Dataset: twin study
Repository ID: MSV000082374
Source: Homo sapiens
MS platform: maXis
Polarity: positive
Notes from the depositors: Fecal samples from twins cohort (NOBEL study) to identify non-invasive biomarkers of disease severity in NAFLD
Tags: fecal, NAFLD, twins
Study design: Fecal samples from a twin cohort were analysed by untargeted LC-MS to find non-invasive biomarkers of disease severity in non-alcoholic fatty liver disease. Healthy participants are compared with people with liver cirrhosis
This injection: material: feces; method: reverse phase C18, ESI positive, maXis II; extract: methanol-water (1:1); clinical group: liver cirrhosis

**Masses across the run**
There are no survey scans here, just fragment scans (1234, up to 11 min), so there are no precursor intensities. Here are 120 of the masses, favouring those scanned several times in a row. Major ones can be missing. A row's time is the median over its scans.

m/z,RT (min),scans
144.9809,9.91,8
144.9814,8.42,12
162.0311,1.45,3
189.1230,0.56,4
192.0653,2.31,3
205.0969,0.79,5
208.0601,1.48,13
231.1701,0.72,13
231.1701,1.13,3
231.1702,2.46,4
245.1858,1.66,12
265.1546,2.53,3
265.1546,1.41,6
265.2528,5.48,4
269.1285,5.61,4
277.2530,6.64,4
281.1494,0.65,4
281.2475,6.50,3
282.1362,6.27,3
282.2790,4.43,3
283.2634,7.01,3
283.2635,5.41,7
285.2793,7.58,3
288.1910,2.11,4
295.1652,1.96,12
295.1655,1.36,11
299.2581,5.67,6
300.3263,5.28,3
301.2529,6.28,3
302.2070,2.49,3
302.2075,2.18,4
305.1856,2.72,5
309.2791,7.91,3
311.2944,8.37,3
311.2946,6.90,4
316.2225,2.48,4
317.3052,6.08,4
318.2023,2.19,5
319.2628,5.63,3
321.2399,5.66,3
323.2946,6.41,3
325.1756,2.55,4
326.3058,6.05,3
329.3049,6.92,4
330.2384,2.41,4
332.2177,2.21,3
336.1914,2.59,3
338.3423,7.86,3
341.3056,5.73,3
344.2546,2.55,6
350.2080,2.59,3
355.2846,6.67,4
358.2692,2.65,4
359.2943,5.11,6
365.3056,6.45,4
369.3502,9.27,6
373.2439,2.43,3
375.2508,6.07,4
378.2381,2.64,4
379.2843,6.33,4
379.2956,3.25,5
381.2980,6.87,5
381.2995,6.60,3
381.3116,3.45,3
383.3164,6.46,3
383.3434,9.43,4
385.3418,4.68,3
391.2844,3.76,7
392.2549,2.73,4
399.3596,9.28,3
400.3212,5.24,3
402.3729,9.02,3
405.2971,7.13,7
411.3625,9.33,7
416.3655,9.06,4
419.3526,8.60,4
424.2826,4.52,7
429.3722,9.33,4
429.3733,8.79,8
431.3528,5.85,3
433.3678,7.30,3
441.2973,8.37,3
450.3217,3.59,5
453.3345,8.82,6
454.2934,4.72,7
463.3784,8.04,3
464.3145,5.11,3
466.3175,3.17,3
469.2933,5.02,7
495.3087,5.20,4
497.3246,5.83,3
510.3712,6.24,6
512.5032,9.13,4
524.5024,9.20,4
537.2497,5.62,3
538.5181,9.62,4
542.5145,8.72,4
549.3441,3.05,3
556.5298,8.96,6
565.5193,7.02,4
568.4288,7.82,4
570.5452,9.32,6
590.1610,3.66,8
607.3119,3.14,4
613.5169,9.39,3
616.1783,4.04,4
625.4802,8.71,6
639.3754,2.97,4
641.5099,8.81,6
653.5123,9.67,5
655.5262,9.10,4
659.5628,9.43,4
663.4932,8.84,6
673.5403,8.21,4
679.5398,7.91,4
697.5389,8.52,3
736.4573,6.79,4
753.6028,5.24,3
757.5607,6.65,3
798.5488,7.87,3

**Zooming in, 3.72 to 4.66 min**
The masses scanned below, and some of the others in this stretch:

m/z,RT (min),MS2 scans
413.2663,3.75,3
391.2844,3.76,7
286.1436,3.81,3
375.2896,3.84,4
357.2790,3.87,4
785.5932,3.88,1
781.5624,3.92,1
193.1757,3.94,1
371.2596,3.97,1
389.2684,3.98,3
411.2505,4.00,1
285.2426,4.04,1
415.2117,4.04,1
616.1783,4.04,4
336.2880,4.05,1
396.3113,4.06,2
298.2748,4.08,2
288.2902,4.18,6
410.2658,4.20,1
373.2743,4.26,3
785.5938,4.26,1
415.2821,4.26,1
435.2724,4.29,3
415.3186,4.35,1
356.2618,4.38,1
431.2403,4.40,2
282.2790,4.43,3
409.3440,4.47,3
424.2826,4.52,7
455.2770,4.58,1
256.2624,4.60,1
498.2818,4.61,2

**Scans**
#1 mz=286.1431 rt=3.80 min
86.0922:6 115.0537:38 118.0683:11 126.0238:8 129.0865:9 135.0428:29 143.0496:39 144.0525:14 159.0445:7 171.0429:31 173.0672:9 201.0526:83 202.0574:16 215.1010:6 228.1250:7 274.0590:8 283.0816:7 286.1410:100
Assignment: Composition C17H20NO3+; not identified further. A better scan would help confirm this.

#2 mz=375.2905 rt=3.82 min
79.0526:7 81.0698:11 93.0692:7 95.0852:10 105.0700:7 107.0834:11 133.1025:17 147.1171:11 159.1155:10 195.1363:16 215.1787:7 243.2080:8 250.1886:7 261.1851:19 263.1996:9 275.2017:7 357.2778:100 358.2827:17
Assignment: Composition C24H39O3+; not identified further. A better scan would help confirm this.
Fragment ions: 357.2778 C24H37O2+ loss of H2O | 263.1996 C17H27O2+ | 215.1787 C16H23+ | 195.1363 C12H19O2+ | 159.1155 C12H15+ | 147.1171 C11H15+ | 105.0700 C8H9+ | 95.0852 C7H11+ | 93.0692 C7H9+ | 81.0698 C6H9+

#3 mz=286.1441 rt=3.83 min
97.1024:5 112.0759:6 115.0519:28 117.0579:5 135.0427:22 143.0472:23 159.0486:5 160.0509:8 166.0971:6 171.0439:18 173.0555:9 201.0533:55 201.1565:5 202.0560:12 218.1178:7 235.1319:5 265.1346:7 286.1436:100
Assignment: [M+H]+ of C17H19NO3; best candidate, uncertain: Piperine, O=C(C=CC=Cc1ccc2c(c1)OCO2)N1CCCCC1. Likely class: Benzodioxoles. A better scan would help confirm this.
Fragment ions: 286.1436 C17H20NO3+ (precursor) | 201.0533 C12H9O3+ loss of C5H11N | 171.0439 C11H7O2+ | 160.0509 C10H8O2+• | 135.0427 C8H7O2+ | 112.0759 C6H10NO+
Possible structures for C17H19NO3 [M+H]+ (probability): Piperine, O=C(C=CC=Cc1ccc2c(c1)OCO2)N1CCCCC1: 0.52 | something else: 0.48

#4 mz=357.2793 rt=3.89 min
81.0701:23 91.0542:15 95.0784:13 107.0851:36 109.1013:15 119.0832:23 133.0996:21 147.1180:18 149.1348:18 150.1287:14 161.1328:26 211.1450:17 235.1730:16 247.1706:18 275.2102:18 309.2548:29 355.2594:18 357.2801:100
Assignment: Fragments with one fitting formula: 109.1013 C8H13+, 107.0851 C8H11+, 91.0542 C7H7+, 81.0701 C6H9+. Often a marker: 91.0542 (benzyl or tropylium); isomers are possible.

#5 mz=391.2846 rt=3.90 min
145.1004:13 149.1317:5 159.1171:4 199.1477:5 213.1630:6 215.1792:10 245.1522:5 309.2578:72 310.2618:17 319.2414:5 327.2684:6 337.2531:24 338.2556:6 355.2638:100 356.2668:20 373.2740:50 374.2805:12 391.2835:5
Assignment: Composition C24H39O4+; not identified further.

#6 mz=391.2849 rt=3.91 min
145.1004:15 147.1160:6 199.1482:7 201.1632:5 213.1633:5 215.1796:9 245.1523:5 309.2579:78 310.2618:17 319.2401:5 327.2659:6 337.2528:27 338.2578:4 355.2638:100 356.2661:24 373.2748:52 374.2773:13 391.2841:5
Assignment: Composition C24H39O4+; not identified further.

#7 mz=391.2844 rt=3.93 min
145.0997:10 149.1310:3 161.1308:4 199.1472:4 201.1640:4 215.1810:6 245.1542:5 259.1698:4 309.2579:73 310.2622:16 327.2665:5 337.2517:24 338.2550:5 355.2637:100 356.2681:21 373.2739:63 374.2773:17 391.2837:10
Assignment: Composition C24H39O4+; not identified further. A better scan would help confirm this.

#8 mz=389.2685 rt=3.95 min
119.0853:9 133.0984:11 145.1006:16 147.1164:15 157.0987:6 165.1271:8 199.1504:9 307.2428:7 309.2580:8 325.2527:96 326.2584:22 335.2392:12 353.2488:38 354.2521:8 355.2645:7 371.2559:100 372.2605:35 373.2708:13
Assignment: Tentatively 3,12-Diketocholanic acid, CC(CCC(=O)O)C1CCC2C3CCC4CC(=O)CCC4(C)C3CC(=O)C12C or a related isomer (C24H36O4, [M+H]+).

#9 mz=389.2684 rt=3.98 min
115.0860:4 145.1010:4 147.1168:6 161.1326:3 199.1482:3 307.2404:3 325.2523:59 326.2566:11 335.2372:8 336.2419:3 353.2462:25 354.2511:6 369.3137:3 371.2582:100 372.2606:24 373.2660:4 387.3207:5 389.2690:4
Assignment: Composition C24H37O4+; not identified further.

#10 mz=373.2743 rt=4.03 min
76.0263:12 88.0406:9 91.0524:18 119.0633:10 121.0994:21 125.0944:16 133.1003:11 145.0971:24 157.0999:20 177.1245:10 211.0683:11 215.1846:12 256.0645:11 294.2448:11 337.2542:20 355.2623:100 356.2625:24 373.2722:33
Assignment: Tentative composition C24H37O3+.

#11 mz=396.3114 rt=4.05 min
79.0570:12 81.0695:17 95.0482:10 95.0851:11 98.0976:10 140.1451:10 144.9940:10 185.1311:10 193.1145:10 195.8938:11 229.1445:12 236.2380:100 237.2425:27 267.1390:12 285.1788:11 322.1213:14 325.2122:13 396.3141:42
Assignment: Composition C23H42NO4+; not identified further. A better scan would help confirm this.

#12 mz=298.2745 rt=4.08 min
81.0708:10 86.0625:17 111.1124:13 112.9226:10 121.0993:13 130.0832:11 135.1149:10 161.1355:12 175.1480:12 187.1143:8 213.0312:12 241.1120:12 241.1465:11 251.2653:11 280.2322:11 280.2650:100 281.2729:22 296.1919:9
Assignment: Tentative composition C18H36NO2+. Some main peaks are unassigned, so the spectrum may be mixed.

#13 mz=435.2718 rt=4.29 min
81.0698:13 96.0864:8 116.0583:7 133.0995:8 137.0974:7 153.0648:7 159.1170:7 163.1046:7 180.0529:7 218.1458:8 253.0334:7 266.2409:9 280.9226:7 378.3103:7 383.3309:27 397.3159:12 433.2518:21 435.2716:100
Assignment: Tentative composition C23H40NaO6+. A better scan would help confirm this.

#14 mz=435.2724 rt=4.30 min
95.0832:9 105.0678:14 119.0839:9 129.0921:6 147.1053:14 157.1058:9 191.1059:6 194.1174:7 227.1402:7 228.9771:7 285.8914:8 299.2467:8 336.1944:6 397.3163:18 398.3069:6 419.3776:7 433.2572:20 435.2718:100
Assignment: No annotation.

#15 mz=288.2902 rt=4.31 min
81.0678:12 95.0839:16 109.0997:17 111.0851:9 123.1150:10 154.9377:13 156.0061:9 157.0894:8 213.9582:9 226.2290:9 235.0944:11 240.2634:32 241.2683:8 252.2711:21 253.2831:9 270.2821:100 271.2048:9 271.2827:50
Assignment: Composition C17H38NO2+; not identified further. A better scan would help confirm this.

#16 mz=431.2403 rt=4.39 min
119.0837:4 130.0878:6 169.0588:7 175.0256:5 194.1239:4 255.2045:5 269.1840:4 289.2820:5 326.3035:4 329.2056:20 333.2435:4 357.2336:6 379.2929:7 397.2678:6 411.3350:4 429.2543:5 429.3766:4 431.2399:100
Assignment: Tentative composition C23H36NaO6+.

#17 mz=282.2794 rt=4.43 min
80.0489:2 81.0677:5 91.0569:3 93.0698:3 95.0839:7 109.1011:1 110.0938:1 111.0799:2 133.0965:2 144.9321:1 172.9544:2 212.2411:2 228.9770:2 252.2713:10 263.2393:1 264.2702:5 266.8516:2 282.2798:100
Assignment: Fragments with one fitting formula: 111.0799 C7H11O+, 109.1011 C8H13+, 80.0489 C5H6N+.

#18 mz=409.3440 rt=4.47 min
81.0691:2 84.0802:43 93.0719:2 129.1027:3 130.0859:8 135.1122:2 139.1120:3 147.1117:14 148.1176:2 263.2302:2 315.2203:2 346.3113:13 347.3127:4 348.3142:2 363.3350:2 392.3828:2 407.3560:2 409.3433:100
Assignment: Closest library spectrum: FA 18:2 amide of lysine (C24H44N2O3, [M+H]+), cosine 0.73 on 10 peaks; too weak to name it. Fragments with one fitting formula: 147.1117 C6H15N2O2+, 135.1122 C5H15N2O2+, 130.0859 C6H12NO2+, 84.0802 C5H10N+. Often a marker: 84.0802 (lysine or pipecolate immonium); isomers are possible.

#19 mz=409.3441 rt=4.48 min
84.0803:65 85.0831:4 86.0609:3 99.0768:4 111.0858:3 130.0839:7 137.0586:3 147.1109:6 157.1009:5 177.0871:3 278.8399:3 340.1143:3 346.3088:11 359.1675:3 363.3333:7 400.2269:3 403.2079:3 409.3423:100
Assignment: Likely formula C24H44N2O3 ([M+H]+, ion C24H45N2O3+). A better scan would help confirm this.
Fragment ions: 409.3423 C24H45N2O3+ (precursor) | 346.3088 C23H40NO+ loss of CH5NO2 | 157.1009 C12H13+ | 137.0586 C8H9O2+ | 84.0803 C5H10N+

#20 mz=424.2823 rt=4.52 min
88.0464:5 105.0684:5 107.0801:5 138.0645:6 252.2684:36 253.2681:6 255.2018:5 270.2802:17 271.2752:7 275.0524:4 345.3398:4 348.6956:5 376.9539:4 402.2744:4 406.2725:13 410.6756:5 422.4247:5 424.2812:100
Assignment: Tentative composition C20H43NO6P+.

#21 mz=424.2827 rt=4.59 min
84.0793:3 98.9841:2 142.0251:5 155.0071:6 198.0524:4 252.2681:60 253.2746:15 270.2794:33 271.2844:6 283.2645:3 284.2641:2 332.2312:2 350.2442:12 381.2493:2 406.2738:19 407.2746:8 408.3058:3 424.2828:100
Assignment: Tentatively the lipid LPE O-15:1 (C20H42NO6P, [M+H]+). A better scan would help confirm this.
Fragment ions: 424.2828 C20H43NO6P+ (precursor) | 350.2442 C17H37NO4P+ loss of C3H6O2 | 252.2681 C17H34N+ | 198.0524 C5H13NO5P+ | 142.0251 C2H9NO4P+

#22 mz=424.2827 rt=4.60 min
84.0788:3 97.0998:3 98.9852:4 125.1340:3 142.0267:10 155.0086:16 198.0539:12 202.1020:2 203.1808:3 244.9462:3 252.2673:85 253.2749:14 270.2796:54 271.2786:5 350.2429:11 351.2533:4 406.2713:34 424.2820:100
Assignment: Tentatively the lipid LPE O-15:1 (C20H42NO6P, [M+H]+). A better scan would help confirm this.
Fragment ions: 424.2820 C20H43NO6P+ (precursor) | 406.2713 C20H41NO5P+ loss of H2O | 350.2429 C17H37NO4P+ loss of C3H6O2 | 252.2673 C17H34N+ | 142.0267 C2H9NO4P+

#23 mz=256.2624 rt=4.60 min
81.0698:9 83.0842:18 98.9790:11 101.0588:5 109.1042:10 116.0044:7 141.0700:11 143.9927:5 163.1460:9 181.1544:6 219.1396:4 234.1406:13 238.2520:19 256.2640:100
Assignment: Neutral losses: H2O to 238.2520.

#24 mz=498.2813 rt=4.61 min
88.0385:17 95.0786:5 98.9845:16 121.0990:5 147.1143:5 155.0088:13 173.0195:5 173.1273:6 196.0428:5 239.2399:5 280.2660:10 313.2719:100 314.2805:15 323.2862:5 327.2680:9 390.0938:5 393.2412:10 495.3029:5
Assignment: Likely the lipid LPS 16:0 (C22H44NO9P, [M+H]+).
Fragment ions: 313.2719 C19H37O3+ | 173.0195 C3H10O6P+ | 155.0088 C3H8O5P+ | 98.9845 H4O4P+ | 88.0385 C3H6NO2+

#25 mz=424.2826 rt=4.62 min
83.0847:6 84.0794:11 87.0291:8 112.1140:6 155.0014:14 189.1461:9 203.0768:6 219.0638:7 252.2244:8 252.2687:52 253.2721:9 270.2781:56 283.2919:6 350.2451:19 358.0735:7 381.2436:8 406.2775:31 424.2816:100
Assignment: Likely the lipid LPE O-15:1 (C20H42NO6P, [M+H]+).

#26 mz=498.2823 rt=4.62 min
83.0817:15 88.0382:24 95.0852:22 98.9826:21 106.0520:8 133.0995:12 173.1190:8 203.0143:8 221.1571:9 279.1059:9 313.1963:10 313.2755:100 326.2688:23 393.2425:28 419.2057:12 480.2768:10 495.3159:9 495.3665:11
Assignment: Tentative composition C22H45NO9P+.

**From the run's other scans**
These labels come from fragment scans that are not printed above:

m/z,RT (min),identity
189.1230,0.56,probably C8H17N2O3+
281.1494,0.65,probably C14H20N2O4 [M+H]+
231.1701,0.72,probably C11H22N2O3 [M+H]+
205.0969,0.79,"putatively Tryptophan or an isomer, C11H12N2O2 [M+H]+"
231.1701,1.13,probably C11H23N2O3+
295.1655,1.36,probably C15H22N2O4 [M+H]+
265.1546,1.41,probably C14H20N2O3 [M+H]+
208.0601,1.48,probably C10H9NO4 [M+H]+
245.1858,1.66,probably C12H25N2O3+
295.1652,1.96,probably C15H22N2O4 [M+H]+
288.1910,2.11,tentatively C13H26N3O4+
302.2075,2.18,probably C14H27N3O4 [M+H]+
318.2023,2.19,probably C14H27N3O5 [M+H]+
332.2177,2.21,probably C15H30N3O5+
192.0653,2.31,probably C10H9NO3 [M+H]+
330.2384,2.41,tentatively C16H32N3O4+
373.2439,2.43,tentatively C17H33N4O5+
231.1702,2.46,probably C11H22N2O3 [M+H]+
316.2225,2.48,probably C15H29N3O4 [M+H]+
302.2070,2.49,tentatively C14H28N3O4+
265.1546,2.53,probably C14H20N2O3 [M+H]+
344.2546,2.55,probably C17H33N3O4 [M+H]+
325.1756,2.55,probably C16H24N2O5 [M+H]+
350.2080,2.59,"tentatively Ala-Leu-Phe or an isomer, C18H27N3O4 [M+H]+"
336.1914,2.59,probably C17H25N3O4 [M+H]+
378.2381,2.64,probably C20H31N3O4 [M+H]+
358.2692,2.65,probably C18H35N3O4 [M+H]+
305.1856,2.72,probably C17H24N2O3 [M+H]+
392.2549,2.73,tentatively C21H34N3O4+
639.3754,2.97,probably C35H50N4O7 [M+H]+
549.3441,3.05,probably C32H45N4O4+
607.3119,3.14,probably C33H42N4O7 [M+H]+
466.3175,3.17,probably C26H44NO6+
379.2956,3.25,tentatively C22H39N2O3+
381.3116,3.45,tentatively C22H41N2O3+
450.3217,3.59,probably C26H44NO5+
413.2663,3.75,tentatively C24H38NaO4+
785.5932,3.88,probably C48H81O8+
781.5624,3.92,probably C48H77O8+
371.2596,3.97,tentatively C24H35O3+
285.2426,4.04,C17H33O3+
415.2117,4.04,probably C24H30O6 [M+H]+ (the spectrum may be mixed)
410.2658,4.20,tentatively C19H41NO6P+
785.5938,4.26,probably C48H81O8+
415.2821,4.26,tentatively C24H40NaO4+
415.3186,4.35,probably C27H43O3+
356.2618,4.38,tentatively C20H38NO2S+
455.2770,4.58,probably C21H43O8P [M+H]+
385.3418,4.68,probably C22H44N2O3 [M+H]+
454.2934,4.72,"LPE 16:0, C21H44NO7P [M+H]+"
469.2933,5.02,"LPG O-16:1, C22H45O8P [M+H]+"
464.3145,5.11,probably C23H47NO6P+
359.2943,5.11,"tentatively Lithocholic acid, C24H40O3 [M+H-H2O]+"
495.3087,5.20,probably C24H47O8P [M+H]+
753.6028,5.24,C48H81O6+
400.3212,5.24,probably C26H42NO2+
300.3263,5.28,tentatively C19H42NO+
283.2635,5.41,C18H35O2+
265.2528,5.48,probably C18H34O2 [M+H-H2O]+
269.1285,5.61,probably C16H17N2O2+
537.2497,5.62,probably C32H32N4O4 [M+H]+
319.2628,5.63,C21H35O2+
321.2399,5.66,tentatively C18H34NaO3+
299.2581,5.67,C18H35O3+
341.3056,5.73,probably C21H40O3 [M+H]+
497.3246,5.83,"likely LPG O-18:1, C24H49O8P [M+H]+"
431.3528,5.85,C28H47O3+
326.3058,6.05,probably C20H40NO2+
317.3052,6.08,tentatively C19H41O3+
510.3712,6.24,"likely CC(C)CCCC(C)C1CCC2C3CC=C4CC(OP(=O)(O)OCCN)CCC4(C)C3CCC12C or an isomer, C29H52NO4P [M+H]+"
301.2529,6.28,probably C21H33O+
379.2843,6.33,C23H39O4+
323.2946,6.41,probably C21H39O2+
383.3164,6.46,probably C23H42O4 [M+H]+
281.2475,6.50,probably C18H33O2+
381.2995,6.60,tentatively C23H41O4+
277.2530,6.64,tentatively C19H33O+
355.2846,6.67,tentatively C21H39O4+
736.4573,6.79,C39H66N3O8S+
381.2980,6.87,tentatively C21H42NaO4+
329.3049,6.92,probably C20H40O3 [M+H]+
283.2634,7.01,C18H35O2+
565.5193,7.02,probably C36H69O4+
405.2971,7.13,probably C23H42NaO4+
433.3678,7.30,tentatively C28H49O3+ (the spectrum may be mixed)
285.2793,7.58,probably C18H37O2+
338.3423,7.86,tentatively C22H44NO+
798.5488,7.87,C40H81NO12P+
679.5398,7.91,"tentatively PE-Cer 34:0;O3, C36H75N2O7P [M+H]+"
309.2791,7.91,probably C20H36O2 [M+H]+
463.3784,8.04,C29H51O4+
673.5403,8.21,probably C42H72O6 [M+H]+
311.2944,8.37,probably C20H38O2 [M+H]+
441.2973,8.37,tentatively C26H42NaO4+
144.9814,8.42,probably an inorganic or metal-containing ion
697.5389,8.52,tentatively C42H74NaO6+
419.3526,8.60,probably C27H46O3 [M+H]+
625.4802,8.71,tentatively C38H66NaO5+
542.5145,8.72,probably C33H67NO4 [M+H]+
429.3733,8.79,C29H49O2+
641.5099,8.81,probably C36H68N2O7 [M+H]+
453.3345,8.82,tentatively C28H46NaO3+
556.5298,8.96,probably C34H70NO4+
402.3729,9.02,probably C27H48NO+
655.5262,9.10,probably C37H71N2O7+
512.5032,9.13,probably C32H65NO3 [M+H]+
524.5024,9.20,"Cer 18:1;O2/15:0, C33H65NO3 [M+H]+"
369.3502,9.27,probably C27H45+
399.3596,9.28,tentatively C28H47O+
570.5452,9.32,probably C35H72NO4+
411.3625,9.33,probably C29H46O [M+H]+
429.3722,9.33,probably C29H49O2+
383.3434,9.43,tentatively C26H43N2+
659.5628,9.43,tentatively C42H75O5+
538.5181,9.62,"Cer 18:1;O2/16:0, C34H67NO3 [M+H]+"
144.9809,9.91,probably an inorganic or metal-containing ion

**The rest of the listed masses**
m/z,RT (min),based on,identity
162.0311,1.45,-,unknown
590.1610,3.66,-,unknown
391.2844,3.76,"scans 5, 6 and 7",probably C24H39O4+
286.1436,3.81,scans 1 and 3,"tentatively Piperine, C17H19NO3 [M+H]+"
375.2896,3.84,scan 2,probably C24H39O3+
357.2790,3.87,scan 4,unknown
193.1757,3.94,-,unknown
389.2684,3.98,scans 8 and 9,"tentatively 3,12-Diketocholanic acid or an isomer, C24H36O4 [M+H]+"
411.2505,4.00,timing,"probably [M+Na]+ of the molecule that gives 389.2684 (tentatively 3,12-Diketocholanic acid or an isomer)"
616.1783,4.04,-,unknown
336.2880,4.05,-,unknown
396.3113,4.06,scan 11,probably C23H42NO4+
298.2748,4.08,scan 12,tentatively C18H36NO2+ (the spectrum may be mixed)
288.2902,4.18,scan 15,probably C17H38NO2+
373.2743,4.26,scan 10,tentatively C24H37O3+
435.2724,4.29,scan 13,tentatively C23H40NaO6+
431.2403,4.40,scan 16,tentatively C23H36NaO6+
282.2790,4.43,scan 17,unknown
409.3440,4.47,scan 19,probably C24H44N2O3 [M+H]+
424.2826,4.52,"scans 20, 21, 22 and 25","likely LPE O-15:1, C20H42NO6P [M+H]+"
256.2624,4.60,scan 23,unknown
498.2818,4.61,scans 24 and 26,"likely LPS 16:0, C22H44NO9P [M+H]+"
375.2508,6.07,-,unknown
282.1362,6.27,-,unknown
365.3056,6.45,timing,probably [M+H-H2O]+ of the molecule that gives 383.3164 (C23H42O4)
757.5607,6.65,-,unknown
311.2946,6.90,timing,probably [M+H-H2O]+ of the molecule that gives 329.3049 (C20H40O3)
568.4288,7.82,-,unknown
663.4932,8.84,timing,probably [M+Na]+ of the molecule that gives 641.5099 (C36H68N2O7)
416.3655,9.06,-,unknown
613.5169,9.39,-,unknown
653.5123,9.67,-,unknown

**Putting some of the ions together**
- At 3.98 min, 2 masses probably come from one molecule, tentatively 3,12-Diketocholanic acid or an isomer (C24H36O4): 389.2684 [M+H]+ and 411.2505 [M+Na]+.
- At 6.46 min, 2 masses probably come from one molecule, C23H42O4: 383.3164 [M+H]+ and 365.3056 [M+H-H2O]+.
- At 6.92 min, 2 masses probably come from one molecule, C20H40O3: 329.3049 [M+H]+ and 311.2946 [M+H-H2O]+.
- At 8.81 min, 2 masses probably come from one molecule, C36H68N2O7: 641.5099 [M+H]+ and 663.4932 [M+Na]+.